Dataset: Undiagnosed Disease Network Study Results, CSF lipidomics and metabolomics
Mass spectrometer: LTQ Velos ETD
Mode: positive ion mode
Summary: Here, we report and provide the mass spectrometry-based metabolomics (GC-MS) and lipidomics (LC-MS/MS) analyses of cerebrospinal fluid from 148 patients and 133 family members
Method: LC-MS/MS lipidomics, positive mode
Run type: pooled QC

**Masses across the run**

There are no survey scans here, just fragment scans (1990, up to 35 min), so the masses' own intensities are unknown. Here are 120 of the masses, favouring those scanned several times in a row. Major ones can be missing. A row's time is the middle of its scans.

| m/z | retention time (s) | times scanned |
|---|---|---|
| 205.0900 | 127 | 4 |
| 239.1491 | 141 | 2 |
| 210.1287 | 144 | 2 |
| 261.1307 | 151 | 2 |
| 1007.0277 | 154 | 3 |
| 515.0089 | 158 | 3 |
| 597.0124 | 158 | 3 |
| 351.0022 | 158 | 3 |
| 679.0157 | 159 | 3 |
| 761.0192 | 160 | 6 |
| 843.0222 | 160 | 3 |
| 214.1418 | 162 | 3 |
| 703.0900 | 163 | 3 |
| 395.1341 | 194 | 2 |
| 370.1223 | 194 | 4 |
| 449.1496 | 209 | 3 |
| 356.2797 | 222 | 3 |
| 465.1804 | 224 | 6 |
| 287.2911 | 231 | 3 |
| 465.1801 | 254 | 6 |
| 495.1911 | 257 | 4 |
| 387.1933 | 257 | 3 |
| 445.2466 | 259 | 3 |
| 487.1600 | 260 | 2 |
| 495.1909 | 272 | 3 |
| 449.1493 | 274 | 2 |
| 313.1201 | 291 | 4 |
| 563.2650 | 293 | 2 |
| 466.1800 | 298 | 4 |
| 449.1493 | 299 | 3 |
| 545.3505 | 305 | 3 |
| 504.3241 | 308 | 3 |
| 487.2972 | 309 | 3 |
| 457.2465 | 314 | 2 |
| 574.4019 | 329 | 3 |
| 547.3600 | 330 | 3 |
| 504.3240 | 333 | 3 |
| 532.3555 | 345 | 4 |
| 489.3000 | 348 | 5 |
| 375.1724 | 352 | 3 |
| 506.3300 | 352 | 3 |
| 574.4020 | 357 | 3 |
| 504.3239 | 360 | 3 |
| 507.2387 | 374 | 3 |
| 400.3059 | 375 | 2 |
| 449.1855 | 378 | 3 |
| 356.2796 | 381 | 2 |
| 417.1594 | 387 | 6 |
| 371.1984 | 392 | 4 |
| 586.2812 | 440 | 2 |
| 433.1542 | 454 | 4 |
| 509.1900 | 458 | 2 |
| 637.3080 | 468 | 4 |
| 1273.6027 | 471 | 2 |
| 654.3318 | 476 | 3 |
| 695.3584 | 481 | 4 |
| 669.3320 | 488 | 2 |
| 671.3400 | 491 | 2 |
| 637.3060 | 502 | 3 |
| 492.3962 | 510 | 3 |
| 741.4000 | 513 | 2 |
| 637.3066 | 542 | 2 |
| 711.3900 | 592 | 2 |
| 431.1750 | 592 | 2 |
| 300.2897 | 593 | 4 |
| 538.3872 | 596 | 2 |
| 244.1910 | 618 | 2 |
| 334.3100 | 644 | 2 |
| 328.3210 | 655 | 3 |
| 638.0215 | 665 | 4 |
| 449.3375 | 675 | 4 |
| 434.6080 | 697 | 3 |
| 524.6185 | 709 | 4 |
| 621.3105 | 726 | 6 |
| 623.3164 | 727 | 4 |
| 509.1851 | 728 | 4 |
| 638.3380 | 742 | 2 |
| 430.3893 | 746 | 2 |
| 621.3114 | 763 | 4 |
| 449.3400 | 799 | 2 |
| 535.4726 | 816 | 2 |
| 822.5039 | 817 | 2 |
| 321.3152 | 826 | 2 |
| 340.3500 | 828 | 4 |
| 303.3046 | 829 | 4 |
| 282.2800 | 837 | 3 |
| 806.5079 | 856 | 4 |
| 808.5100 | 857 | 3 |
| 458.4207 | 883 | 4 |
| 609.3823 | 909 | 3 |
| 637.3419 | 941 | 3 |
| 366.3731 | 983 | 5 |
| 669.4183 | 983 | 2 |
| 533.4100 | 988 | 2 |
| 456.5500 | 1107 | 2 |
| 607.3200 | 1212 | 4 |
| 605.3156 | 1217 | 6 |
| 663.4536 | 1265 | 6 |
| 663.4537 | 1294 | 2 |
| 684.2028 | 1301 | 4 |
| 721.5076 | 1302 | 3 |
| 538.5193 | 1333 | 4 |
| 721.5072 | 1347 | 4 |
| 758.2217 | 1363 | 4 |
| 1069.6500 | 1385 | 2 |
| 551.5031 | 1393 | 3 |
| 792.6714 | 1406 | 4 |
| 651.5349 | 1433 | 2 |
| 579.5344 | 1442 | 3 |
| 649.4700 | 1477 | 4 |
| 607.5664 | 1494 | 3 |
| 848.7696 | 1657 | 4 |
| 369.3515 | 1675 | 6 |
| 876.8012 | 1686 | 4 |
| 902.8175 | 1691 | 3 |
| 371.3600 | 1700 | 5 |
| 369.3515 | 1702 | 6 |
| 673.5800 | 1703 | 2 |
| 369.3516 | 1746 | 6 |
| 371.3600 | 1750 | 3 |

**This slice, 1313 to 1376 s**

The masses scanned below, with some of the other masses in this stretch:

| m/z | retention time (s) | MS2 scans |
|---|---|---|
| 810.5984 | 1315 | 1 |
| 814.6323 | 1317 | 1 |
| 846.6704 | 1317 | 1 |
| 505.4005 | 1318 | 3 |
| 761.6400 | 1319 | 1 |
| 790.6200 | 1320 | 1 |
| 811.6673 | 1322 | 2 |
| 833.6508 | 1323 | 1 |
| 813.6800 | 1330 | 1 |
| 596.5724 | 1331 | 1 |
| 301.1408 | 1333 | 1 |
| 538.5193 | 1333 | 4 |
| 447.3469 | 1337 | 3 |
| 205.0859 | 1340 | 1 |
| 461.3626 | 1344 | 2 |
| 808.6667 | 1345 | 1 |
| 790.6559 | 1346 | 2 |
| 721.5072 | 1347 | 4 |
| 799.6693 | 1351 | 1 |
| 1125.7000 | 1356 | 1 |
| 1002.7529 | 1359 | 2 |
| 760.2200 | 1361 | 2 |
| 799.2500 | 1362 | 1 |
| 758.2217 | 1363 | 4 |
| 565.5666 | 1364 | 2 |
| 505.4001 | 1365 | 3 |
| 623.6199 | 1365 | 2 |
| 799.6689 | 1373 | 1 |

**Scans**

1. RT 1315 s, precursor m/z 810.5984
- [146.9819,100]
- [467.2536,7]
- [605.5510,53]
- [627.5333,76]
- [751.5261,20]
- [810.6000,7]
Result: Composition C44H86NNaO8P+; not identified further. This scan alone may not settle the call. (p = 0.92).
Assigned peaks:
  146.9819: C2H5NaO4P+
  467.2536: C23H41NaO6P+
  751.5261: C41H77NaO8P+ (C3H9N lost)
  810.6000: C44H86NNaO8P+ (precursor)

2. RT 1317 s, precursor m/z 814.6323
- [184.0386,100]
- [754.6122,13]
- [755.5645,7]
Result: Likely formula C46H88NO8P ([M+H]+, ion C46H89NO8P+). (p = 0.85). Likely class: Glycerophospholipids.
Assigned peaks:
  184.0386: C11H6NO2+
  754.6122: C44H85NO6P+ (C2H4O2 lost)

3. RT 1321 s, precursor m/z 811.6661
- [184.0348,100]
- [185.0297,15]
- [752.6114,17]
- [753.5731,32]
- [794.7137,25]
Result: Tentative composition C47H92N2O6P+. This scan alone may not settle the call.

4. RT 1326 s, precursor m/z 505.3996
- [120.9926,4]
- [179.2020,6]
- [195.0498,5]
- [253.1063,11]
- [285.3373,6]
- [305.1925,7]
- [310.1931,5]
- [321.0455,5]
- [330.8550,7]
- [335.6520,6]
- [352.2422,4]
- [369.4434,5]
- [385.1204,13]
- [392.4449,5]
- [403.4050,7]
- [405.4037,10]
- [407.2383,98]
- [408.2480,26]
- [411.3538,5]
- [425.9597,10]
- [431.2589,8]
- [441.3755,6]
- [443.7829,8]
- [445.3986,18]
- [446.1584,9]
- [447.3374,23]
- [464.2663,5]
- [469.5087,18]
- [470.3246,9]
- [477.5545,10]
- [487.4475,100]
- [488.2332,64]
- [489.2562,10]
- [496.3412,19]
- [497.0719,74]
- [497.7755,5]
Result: Tentative composition C30H53N2O4+. This scan alone may not settle the call. Some main peaks are unassigned, so the spectrum may be mixed.

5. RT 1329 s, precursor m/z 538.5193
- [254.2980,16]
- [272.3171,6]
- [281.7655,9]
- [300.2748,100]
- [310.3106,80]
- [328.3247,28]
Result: Likely formula C34H67NO3 ([M+H]+, ion C34H68NO3+). Some main peaks are unassigned, so the spectrum may be mixed.

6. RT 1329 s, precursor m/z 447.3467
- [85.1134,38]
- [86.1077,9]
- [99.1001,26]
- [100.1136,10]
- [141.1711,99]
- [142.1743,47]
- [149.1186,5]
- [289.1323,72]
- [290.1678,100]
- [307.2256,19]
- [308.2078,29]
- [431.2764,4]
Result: Tentative composition C28H47O4+. Some main peaks are unassigned, so the spectrum may be mixed.

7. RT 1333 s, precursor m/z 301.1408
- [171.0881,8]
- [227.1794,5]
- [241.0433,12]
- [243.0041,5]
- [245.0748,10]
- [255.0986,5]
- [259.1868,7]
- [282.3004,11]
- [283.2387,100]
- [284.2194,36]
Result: Tentative composition C16H22NaO4+.

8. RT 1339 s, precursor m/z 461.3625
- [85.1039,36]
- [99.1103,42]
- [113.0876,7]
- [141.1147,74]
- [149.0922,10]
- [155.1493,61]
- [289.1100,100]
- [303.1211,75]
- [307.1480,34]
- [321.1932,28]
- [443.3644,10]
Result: Composition C29H49O4+; not identified further. This scan alone may not settle the call. Some main peaks are unassigned, so the spectrum may be mixed.

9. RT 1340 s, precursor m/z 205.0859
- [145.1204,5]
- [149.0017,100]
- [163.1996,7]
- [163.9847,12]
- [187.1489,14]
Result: Tentative composition C12H13O3+. This scan alone may not settle the call. Some main peaks are unassigned, so the spectrum may be mixed.

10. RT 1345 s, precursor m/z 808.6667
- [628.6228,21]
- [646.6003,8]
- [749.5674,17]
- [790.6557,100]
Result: Probably HexCer 42:2;O3, C48H91NO9, as [M+H-H2O]+. This scan alone may not settle the call. (p = 0.72).
Assigned peaks:
  628.6228: C39H82NO4+
  646.6003: C38H80NO6+
  790.6557: C48H88NO7+ (H2O lost)

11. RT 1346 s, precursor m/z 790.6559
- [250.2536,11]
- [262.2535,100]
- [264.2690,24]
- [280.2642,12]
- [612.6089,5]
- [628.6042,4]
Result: A weak lead: HexCer 42:3;O2, C48H89NO8, [M+H-H2O]+. (p = 0.57).
Assigned peaks:
  250.2536: C17H32N+
  262.2535: C18H32N+
  264.2690: C18H34N+
  280.2642: C18H34NO+
  612.6089: C42H78NO+
  628.6042: C42H78NO2+

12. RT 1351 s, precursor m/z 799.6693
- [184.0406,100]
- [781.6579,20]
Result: Likely formula C46H91N2O6P ([M+H]+, ion C46H92N2O6P+). This scan alone may not settle the call. (p = 0.78).
Assigned peaks:
  781.6579: C46H90N2O5P+ (H2O lost)

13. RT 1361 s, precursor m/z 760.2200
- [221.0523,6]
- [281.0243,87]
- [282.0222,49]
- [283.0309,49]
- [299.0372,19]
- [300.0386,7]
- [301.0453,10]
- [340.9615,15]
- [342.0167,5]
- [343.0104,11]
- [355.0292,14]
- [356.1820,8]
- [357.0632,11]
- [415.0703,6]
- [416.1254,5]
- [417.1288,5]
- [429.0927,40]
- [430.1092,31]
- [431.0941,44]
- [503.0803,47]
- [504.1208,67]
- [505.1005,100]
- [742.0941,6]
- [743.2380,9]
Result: Likely siloxane background ion. This scan alone may not settle the call. (p = 0.93)

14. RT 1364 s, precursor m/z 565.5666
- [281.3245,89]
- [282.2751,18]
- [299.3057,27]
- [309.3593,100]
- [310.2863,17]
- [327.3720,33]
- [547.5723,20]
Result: Composition C36H73N2O2+; not identified further. This scan alone may not settle the call. Some main peaks are unassigned, so the spectrum may be mixed.

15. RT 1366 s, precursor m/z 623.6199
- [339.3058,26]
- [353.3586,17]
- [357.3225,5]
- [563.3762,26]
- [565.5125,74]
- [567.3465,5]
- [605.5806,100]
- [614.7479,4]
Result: Likely inorganic or metal-containing ion. This scan alone may not settle the call. (p = 0.78)

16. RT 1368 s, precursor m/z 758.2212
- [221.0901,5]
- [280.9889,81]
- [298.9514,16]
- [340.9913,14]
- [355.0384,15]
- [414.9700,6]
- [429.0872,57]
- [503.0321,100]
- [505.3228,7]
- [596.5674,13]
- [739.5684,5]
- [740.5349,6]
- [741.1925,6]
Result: Likely siloxane background ion. This scan alone may not settle the call. (p = 0.93)

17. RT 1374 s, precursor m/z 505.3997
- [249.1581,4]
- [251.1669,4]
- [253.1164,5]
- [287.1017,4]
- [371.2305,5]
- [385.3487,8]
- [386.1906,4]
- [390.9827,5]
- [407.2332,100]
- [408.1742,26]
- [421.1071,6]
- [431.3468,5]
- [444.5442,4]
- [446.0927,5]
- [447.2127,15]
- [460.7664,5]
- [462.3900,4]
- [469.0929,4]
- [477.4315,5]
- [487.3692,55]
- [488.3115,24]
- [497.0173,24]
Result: Tentative composition C30H53N2O4+. This scan alone may not settle the call. Some main peaks are unassigned, so the spectrum may be mixed.

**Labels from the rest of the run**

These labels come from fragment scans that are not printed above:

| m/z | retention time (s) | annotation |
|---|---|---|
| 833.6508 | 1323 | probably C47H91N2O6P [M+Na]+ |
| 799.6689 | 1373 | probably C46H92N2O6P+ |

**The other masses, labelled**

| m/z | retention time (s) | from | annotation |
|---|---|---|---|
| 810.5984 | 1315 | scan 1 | probably C44H86NNaO8P+ |
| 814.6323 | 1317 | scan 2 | probably C46H88NO8P [M+H]+ |
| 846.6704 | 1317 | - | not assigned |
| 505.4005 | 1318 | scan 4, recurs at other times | tentatively C30H53N2O4+ (the spectrum may be mixed) (perhaps background, or a peak's tail) |
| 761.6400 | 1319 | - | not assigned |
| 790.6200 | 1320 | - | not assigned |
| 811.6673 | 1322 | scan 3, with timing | probably [M+H]+ of the molecule that gives 833.6508 (C47H91N2O6P) |
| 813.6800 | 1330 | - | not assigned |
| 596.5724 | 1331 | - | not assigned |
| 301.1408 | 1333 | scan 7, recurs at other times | tentatively C16H22NaO4+ (perhaps background, or a peak's tail) |
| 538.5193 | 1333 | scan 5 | probably C34H67NO3 [M+H]+ (the spectrum may be mixed) |
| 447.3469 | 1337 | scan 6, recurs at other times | tentatively C28H47O4+ (the spectrum may be mixed) (perhaps background, or a peak's tail) |
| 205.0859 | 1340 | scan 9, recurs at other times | tentatively C12H13O3+ (the spectrum may be mixed) (perhaps background, or a peak's tail) |
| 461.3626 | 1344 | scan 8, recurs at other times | probably C29H49O4+ (the spectrum may be mixed) (perhaps background, or a peak's tail) |
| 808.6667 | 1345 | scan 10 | likely HexCer 42:2;O3, C48H91NO9 [M+H-H2O]+ |
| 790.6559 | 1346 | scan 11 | tentatively HexCer 42:3;O2, C48H89NO8 [M+H-H2O]+ |
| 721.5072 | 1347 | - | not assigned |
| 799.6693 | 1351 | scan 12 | probably C46H91N2O6P [M+H]+ |
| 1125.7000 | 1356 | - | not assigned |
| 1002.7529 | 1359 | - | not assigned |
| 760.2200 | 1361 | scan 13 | probably a siloxane background ion |
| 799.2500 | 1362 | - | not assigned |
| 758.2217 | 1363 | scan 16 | probably a siloxane background ion |
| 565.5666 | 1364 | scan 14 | probably C36H73N2O2+ (the spectrum may be mixed) |
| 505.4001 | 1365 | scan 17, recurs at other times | tentatively C30H53N2O4+ (the spectrum may be mixed) (perhaps background, or a peak's tail) |
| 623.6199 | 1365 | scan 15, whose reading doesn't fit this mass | not assigned |

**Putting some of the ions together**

- At 1323 s, 2 masses probably come from one molecule, C47H91N2O6P: 833.6508 [M+Na]+ and 811.6673 [M+H]+.